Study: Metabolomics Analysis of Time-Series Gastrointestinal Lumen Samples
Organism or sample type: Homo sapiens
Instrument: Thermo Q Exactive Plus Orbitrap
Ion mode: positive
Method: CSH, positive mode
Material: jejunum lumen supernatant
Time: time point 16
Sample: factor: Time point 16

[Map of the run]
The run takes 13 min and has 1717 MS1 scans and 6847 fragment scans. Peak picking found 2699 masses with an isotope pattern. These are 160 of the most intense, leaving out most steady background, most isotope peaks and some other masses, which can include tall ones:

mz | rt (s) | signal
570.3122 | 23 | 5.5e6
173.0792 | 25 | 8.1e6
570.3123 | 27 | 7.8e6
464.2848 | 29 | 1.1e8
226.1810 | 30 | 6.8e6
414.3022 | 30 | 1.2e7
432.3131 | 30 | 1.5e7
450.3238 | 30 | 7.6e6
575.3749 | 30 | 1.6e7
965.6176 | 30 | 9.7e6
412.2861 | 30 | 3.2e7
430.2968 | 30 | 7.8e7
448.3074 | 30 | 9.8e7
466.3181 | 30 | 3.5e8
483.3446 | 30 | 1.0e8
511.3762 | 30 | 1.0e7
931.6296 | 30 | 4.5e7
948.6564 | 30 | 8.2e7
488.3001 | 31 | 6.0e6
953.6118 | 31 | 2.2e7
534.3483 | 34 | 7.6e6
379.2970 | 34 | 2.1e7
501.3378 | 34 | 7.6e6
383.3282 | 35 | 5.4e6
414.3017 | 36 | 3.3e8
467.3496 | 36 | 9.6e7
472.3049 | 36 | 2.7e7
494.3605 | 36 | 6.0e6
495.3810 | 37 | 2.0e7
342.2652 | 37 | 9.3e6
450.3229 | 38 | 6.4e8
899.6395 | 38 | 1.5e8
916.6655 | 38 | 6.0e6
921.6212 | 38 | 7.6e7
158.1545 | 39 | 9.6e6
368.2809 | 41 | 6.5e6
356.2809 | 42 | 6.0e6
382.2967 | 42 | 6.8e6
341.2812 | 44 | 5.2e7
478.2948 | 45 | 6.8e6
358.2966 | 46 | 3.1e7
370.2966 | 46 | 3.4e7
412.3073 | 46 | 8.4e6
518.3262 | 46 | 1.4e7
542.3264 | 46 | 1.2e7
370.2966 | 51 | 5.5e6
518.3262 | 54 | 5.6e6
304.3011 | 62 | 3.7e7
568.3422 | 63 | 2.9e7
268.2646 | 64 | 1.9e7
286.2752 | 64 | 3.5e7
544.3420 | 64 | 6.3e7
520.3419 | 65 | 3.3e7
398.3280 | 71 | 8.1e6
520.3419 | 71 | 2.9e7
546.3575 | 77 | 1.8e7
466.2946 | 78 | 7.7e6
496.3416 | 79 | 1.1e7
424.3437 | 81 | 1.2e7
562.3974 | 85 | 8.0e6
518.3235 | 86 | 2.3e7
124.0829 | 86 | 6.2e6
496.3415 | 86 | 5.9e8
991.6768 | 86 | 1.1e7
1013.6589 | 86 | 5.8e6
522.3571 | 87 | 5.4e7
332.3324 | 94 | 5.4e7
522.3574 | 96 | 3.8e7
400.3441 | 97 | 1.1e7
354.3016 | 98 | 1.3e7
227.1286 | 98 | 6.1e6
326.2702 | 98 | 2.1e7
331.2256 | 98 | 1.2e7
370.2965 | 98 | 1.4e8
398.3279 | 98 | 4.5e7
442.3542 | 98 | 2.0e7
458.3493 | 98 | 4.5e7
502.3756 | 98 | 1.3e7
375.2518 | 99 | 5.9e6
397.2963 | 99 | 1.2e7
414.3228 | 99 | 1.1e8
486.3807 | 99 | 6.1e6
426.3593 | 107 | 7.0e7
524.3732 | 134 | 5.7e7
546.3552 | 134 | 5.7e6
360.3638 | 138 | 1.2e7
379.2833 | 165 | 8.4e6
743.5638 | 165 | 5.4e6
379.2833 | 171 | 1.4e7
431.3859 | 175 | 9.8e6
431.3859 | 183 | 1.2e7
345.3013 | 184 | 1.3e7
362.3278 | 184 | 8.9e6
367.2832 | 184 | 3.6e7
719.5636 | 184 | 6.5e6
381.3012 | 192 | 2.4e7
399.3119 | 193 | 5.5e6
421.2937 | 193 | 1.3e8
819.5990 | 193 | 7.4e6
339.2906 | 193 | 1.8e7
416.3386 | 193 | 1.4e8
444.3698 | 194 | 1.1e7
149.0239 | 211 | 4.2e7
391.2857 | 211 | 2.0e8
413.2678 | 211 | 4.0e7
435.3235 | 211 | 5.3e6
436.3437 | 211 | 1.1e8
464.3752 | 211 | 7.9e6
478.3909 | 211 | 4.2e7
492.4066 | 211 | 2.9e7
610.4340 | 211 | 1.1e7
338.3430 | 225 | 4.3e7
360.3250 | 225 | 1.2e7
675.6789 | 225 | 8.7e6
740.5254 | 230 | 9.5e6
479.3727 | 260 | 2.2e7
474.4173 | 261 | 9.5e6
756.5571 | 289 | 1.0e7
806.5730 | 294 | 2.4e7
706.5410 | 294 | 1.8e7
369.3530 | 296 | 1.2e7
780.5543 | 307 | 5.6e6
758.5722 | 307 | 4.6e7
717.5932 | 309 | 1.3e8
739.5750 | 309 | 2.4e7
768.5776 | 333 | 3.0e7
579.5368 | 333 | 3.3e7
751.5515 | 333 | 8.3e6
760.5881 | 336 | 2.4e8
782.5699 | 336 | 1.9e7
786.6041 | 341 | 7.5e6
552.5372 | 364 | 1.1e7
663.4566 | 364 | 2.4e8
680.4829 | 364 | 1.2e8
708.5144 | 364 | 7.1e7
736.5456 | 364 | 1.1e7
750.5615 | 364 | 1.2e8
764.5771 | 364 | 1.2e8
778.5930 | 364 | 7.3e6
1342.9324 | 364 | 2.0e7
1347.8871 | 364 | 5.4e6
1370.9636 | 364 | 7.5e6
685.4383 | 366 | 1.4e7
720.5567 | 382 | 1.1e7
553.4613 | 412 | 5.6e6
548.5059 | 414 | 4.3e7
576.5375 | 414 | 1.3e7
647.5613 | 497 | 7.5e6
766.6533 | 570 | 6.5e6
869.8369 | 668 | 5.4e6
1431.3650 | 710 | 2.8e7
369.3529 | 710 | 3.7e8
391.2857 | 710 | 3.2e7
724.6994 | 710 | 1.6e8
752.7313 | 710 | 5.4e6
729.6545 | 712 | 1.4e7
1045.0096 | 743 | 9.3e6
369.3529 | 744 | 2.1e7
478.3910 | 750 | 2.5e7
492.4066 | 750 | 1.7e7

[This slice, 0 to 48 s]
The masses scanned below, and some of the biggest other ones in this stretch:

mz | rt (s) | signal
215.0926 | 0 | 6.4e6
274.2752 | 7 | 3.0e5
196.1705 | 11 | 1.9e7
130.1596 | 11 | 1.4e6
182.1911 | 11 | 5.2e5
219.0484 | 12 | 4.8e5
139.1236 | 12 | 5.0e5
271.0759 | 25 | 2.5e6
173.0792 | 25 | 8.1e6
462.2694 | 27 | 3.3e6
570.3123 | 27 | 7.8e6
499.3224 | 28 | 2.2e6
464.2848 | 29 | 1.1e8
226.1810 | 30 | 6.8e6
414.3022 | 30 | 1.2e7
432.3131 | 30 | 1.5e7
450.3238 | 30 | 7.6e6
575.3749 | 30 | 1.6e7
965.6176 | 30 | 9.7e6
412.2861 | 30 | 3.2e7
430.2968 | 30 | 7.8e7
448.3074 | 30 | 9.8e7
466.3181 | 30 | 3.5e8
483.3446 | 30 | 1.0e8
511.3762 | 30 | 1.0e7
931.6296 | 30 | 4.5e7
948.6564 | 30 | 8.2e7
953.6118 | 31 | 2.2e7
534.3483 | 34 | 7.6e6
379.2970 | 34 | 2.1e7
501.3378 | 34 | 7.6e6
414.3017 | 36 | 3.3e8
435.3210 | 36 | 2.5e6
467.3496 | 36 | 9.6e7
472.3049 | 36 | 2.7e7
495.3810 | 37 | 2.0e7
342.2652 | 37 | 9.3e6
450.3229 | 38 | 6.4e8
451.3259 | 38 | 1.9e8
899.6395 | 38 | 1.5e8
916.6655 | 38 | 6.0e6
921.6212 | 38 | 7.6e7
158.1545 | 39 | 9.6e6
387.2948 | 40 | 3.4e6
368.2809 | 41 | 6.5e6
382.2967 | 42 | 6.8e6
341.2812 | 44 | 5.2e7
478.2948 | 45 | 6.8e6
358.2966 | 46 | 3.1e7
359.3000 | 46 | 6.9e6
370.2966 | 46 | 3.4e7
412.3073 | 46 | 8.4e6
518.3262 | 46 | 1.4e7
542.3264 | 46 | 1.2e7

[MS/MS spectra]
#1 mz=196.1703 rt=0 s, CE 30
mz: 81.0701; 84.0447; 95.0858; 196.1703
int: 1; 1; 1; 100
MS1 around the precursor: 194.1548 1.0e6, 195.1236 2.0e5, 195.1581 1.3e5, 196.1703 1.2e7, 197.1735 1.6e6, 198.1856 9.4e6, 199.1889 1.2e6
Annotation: Composition C12H22NO+; not identified further. Confidence 1.00.
Peak formulas, by exact mass: 196.1703: C12H22NO+ precursor; 95.0858: C7H11+; 84.0447: C4H6NO+; 81.0701: C6H9+

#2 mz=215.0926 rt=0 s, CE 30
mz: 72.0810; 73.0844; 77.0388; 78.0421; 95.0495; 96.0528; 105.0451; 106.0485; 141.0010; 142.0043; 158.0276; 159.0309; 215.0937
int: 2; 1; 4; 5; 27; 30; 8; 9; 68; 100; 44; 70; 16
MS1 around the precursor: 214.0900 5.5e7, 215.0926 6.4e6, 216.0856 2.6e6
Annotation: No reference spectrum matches. No confident formula. Low-mass fragments fit 105.0451 C6H5N2+, 95.0495 C6H7O+.

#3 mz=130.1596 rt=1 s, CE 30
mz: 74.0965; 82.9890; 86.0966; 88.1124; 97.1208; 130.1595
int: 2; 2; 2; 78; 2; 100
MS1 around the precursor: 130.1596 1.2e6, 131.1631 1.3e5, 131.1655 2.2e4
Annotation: Composition C8H20N+; not identified further. Confidence 1.00. Likely class: Organonitrogen compounds.
Peak formulas, by exact mass: 130.1595: C8H20N+ precursor; 88.1124: C5H14N+ (C3H6 lost)

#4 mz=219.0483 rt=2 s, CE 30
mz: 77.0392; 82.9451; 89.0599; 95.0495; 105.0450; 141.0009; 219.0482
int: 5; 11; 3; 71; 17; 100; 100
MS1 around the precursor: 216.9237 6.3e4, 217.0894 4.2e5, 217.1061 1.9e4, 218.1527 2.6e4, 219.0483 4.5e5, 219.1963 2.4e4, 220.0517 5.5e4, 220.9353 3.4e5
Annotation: Composition C12H11O2S+; not identified further. Confidence 1.00. Likely class: Benzene and substituted derivatives.
Peak formulas, by exact mass: 219.0482: C12H11O2S+ precursor; 141.0009: C6H5O2S+ (C6H6 lost); 95.0495: C6H7O+; 77.0392: C6H5+

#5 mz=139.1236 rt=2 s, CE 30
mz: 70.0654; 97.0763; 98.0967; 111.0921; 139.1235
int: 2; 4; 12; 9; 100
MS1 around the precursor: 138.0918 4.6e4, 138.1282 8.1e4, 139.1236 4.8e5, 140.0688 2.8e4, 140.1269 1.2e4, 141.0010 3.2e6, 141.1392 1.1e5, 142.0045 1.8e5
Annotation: Composition C8H15N2+; not identified further. Confidence 1.00.
Peak formulas, by exact mass: 139.1235: C8H15N2+ precursor; 111.0921: C6H11N2+ (C2H4 lost); 98.0967: C6H12N+ (C2H3N lost); 97.0763: C5H9N2+ (C3H6 lost); 70.0654: C4H8N+ (C4H7N lost)

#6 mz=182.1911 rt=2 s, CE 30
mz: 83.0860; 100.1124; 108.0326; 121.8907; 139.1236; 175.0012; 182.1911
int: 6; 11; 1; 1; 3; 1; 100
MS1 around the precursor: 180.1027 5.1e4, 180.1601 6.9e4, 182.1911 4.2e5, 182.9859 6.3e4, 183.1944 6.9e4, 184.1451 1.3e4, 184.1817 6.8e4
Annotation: Composition C12H24N+; not identified further. Confidence 1.00.
Peak formulas, by exact mass: 182.1911: C12H24N+ precursor; 100.1124: C6H14N+ (C6H10 lost); 83.0860: C6H11+ (C6H13N lost)

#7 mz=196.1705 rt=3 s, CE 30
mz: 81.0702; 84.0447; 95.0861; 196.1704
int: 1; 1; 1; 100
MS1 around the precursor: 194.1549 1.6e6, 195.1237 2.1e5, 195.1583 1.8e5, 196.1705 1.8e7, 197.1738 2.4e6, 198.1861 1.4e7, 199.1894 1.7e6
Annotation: Composition C12H22NO+; not identified further. Confidence 1.00.
Peak formulas, by exact mass: 196.1704: C12H22NO+ precursor; 95.0861: C7H11+; 84.0447: C4H6NO+; 81.0702: C6H9+

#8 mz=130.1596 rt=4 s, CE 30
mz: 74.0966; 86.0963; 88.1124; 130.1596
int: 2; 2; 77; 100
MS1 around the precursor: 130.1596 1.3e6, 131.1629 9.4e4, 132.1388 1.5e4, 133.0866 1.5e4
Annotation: Composition C8H20N+; not identified further. Confidence 1.00. Likely class: Organonitrogen compounds.
Peak formulas, by exact mass: 130.1596: C8H20N+ precursor; 88.1124: C5H14N+ (C3H6 lost)

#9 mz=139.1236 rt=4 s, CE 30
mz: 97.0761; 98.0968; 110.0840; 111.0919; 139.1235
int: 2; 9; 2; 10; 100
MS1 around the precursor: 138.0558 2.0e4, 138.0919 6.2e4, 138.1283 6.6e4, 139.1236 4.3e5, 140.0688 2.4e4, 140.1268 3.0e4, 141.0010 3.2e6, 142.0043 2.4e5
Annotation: Composition C8H15N2+; not identified further. Confidence 1.00.
Peak formulas, by exact mass: 139.1235: C8H15N2+ precursor; 111.0919: C6H11N2+ (C2H4 lost); 98.0968: C6H12N+ (C2H3N lost); 97.0761: C5H9N2+ (C3H6 lost)

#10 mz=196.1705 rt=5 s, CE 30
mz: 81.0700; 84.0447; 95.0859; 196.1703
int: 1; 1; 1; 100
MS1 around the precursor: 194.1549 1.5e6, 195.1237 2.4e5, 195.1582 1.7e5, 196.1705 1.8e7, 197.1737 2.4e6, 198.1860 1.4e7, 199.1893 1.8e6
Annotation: Composition C12H22NO+; not identified further. Confidence 1.00.
Peak formulas, by exact mass: 196.1703: C12H22NO+ precursor; 95.0859: C7H11+; 84.0447: C4H6NO+; 81.0700: C6H9+

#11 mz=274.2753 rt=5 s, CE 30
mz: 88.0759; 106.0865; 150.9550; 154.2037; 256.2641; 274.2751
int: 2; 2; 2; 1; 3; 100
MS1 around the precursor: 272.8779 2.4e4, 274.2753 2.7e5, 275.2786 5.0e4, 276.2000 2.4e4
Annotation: Likely formula C16H35NO2 ([M+H]+, ion C16H36NO2+). Confidence 0.82.
Peak formulas, by exact mass: 274.2751: C16H36NO2+ precursor; 256.2641: C16H34NO+ (H2O lost); 106.0865: C4H12NO2+; 88.0759: C4H10NO+
Structure candidates, most likely first: Lauryldiethanolamine, CCCCCCCCCCCCN(CCO)CCO as [M+H]+, p=0.44; Palmitic acid, CCCCCCCCCCCCCCCC(=O)O as [M+NH4]+, p=0.12; other, p=0.44

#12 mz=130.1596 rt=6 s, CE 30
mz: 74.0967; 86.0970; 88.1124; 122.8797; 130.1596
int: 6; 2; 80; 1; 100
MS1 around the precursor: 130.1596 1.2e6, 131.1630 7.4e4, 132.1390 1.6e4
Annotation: Composition C8H20N+; not identified further. Confidence 1.00. Likely class: Organonitrogen compounds.
Peak formulas, by exact mass: 130.1596: C8H20N+ precursor; 88.1124: C5H14N+ (C3H6 lost); 74.0967: C4H12N+ (C4H8 lost)

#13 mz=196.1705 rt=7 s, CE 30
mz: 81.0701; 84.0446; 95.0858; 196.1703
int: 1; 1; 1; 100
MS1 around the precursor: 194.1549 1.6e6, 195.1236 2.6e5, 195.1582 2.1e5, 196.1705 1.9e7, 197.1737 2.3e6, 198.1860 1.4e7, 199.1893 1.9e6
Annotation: Composition C12H22NO+; not identified further. Confidence 1.00.
Peak formulas, by exact mass: 196.1703: C12H22NO+ precursor; 95.0858: C7H11+; 84.0446: C4H6NO+; 81.0701: C6H9+

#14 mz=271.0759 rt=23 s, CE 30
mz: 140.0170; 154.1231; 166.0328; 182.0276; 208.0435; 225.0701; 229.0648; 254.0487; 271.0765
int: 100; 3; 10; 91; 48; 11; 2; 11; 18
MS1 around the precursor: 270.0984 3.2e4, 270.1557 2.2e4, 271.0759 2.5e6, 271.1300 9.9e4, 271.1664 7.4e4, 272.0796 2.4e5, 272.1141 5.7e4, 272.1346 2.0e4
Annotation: Likely 3-(Cystein-S-yl)paracetamol, CC(=O)Nc1ccc(O)c(SCC(N)C(=O)O)c1 (C11H14N2O4S, [M+H]+). Confidence 0.74. Likely class: Carboxylic acids and derivatives.
Peak formulas, by exact mass: 271.0765: C11H15N2O4S+ precursor; 254.0487: C11H12NO4S+ (NH3 lost); 225.0701: C10H13N2O2S+ (CH2O2 lost); 208.0435: C10H10NO2S+ (CH5NO2 lost); 182.0276: C8H8NO2S+ from *Sc1cc(NC(C)=O)ccc1O; 166.0328: C8H8NOS+; 140.0170: C6H6NOS+
Structure candidates for C11H14N2O4S [M+H]+, most likely first: 3-(Cystein-S-yl)paracetamol, CC(=O)Nc1ccc(O)c(SCC(N)C(=O)O)c1, p=0.74; CC(=O)Nc1ccc(O)cc1SCC(N)C(=O)O, p=0.04; other, p=0.22

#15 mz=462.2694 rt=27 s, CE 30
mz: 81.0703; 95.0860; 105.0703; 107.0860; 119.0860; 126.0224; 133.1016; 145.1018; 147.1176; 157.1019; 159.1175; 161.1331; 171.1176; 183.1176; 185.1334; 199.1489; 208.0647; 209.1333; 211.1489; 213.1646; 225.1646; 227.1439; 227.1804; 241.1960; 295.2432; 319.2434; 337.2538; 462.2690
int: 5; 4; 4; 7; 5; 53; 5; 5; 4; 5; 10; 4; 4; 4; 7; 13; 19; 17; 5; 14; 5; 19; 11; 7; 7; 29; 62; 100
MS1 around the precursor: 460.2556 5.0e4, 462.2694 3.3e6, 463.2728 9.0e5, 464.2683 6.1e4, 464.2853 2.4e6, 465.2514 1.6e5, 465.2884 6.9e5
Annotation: Ion formula probably C26H40NO4S+. Confidence 0.64.
Peak formulas, by exact mass: 462.2690: C26H40NO4S+ precursor; 337.2538: C24H33O+; 319.2434: C24H31+; 295.2432: C22H31+; 241.1960: C18H25+; 227.1804: C17H23+; 227.1439: C16H19O+; 225.1646: C17H21+; 213.1646: C16H21+; 211.1489: C16H19+; 209.1333: C16H17+; 208.0647: C7H14NO4S+; 199.1489: C15H19+; 185.1334: C14H17+; 183.1176: C14H15+; 171.1176: C13H15+; 161.1331: C12H17+; 159.1175: C12H15+; 157.1019: C12H13+; 147.1176: C11H15+; 145.1018: C11H13+; 133.1016: C10H13+; 126.0224: C2H8NO3S+; 119.0860: C9H11+; 107.0860: C8H11+; 105.0703: C8H9+; 95.0860: C7H11+; 81.0703: C6H9+

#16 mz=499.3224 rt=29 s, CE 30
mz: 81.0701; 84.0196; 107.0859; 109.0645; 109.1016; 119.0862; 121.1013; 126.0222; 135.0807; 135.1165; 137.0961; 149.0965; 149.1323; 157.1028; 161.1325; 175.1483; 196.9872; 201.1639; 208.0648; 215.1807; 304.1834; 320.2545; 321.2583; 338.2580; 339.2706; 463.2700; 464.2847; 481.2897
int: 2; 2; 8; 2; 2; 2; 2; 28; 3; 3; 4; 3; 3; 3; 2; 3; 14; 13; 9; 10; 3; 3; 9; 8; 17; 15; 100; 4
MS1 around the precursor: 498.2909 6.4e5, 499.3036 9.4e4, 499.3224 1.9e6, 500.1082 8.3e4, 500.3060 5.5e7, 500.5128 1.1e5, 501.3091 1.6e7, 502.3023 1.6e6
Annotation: Ion formula probably C26H47N2O5S+. Confidence 0.65.
Peak formulas, by exact mass: 464.2847: C26H42NO4S+ (H2O + NH3 lost); 215.1807: C16H23+; 208.0648: C7H14NO4S+; 201.1639: C15H21+; 126.0222: C2H8NO3S+; 107.0859: C8H11+
Structure candidates, most likely first: CC(CCC(=O)NCCS(=O)(=O)O)C1CCC2C3CC=C4CC(O)CCC4(C)C3CCC12C as [M+NH4]+, p=0.09; CC(CCC(=O)NCCS(=O)(=O)O)C1CCC2C3C(O)CC4CC=CCC4(C)C3CCC12C as [M+NH4]+ (in silico), p=0.03; CC(CCC(=O)NCCS(=O)(=O)O)C1CCC2C3C(O)CC4CC(N)CCC4(C)C3CCC12C as [M+H]+, p=0.03; other, p=0.85

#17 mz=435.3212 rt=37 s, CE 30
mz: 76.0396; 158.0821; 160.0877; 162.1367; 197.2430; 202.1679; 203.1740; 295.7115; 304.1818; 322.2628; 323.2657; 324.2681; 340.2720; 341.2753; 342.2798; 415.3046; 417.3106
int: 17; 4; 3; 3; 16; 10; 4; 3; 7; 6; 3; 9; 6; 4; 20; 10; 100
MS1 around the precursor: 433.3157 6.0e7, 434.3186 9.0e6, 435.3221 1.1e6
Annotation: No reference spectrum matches. Candidate ion formulas, none certain: C23H44N2NaO4+, score 0.13. Losses from the precursor: H2O to 417.3106. Low-mass fragments fit 76.0396 C2H6NO2+.

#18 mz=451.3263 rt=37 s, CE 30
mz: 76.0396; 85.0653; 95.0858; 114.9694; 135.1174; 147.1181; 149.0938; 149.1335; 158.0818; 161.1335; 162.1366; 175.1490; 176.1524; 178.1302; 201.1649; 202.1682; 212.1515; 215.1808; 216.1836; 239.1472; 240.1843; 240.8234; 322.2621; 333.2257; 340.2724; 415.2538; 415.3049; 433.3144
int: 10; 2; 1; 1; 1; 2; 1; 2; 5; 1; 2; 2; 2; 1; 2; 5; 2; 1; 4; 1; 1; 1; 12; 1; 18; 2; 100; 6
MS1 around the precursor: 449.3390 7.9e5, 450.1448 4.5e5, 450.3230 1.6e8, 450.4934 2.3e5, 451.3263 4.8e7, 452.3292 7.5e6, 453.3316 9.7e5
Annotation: Composition C26H44NO5+; not identified further. The selected precursor is its M+1 isotope peak.

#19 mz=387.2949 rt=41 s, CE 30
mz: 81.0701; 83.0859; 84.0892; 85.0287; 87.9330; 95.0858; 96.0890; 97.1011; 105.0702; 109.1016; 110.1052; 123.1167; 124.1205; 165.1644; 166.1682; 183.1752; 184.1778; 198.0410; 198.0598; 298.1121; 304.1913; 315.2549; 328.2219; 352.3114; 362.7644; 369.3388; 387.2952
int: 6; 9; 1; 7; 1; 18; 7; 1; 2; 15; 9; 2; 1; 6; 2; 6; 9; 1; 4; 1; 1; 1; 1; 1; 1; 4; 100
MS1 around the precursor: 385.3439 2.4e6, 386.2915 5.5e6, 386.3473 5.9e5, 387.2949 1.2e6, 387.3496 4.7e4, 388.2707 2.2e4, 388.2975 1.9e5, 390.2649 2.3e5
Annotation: Composition C21H40NO5+; not identified further. The selected precursor is its M+1 isotope peak. Confidence 0.97.

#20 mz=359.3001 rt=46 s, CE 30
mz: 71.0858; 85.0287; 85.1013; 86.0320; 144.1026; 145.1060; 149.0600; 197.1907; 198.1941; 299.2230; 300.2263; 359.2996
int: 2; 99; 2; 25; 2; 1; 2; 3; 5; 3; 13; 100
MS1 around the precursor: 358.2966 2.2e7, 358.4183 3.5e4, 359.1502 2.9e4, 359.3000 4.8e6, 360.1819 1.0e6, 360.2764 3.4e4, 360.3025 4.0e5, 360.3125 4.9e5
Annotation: Composition C20H40NO4+; not identified further. The selected precursor is its M+1 isotope peak. Confidence 0.98.

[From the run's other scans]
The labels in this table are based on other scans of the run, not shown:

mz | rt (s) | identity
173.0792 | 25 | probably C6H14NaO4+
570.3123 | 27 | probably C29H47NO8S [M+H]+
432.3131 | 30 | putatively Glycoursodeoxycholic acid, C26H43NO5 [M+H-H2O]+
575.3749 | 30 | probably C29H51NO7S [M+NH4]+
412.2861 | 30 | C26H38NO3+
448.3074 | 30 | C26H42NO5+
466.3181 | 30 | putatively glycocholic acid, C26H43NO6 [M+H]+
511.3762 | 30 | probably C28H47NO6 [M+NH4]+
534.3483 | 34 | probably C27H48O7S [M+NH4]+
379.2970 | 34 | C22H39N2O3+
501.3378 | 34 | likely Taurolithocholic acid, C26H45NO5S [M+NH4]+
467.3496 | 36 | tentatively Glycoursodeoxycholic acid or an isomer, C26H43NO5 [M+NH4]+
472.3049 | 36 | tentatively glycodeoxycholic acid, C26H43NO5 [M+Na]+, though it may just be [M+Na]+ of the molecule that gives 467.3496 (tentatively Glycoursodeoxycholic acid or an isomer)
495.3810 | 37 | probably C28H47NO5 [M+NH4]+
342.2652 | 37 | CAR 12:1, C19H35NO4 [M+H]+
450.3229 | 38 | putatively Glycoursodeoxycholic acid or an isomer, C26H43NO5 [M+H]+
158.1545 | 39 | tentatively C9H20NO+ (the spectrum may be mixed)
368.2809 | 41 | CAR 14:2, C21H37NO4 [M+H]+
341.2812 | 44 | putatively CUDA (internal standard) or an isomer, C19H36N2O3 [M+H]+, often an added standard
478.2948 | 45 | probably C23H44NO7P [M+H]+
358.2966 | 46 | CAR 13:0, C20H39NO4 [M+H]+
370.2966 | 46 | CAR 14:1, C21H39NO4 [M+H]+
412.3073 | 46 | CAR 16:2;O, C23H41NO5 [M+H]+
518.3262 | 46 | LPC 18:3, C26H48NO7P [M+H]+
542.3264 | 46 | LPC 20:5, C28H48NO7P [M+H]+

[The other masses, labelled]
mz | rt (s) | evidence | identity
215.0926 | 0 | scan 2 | unknown
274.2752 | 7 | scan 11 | probably C16H35NO2 [M+H]+
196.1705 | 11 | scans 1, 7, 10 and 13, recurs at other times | C12H22NO+ (perhaps background, or a peak's tail)
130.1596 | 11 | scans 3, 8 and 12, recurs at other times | C8H20N+ (perhaps background, or a peak's tail)
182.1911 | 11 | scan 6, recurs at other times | C12H24N+ (perhaps background, or a peak's tail)
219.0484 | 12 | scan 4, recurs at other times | C12H11O2S+ (perhaps background, or a peak's tail)
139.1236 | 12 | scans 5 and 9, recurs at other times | C8H15N2+ (perhaps background, or a peak's tail)
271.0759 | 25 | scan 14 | likely 3-(Cystein-S-yl)paracetamol, C11H14N2O4S [M+H]+
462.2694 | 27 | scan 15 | tentatively C26H40NO4S+
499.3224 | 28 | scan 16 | tentatively C26H47N2O5S+
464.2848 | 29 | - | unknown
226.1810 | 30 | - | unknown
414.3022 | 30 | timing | probably [M+H-2H2O]+ of the molecule that gives 432.3131 (putatively Glycoursodeoxycholic acid)
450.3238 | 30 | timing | probably [M+H]+ of the molecule that gives 432.3131 (putatively Glycoursodeoxycholic acid)
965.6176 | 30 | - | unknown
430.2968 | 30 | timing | probably [M+H-2H2O]+ of the molecule that gives 466.3181 (putatively glycocholic acid)
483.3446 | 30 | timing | probably [M+NH4]+ of the molecule that gives 466.3181 (putatively glycocholic acid)
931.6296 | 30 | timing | probably [2M+H]+ of the molecule that gives 466.3181 (putatively glycocholic acid)
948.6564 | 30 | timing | probably [2M+NH4]+ of the molecule that gives 466.3181 (putatively glycocholic acid)
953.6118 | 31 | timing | probably [2M+Na]+ of the molecule that gives 466.3181 (putatively glycocholic acid)
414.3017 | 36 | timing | probably [M+H-2H2O]+ of the molecule that gives 467.3496 (tentatively Glycoursodeoxycholic acid or an isomer)
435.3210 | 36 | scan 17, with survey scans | probably an isotope peak of 432.3123
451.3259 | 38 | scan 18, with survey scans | probably an isotope peak of 450.3229
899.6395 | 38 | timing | probably [2M+H]+ of the molecule that gives 450.3229 (putatively Glycoursodeoxycholic acid or an isomer)
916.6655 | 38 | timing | probably [2M+NH4]+ of the molecule that gives 450.3229 (putatively Glycoursodeoxycholic acid or an isomer)
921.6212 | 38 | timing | probably [2M+Na]+ of the molecule that gives 450.3229 (putatively Glycoursodeoxycholic acid or an isomer)
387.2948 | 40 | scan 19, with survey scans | probably an isotope peak of 386.2915
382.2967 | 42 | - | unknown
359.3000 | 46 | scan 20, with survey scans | probably an isotope peak of 358.2966

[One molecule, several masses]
- At 30 s, 3 masses probably come from one molecule, putatively Glycoursodeoxycholic acid (C26H43NO5): 432.3131 [M+H-H2O]+, 450.3238 [M+H]+ and 414.3022 [M+H-2H2O]+.
- At 30 s, 6 masses probably come from one molecule, putatively glycocholic acid (C26H43NO6): 466.3181 [M+H]+, 483.3446 [M+NH4]+, 430.2968 [M+H-2H2O]+, 931.6296 [2M+H]+, 953.6118 [2M+Na]+ and 948.6564 [2M+NH4]+.
- At 36 s, 2 masses probably come from one molecule, tentatively Glycoursodeoxycholic acid or an isomer (C26H43NO5): 467.3496 [M+NH4]+ and 414.3017 [M+H-2H2O]+.
- At 38 s, 4 masses probably come from one molecule, putatively Glycoursodeoxycholic acid or an isomer (C26H43NO5): 450.3229 [M+H]+, 899.6395 [2M+H]+, 921.6212 [2M+Na]+ and 916.6655 [2M+NH4]+.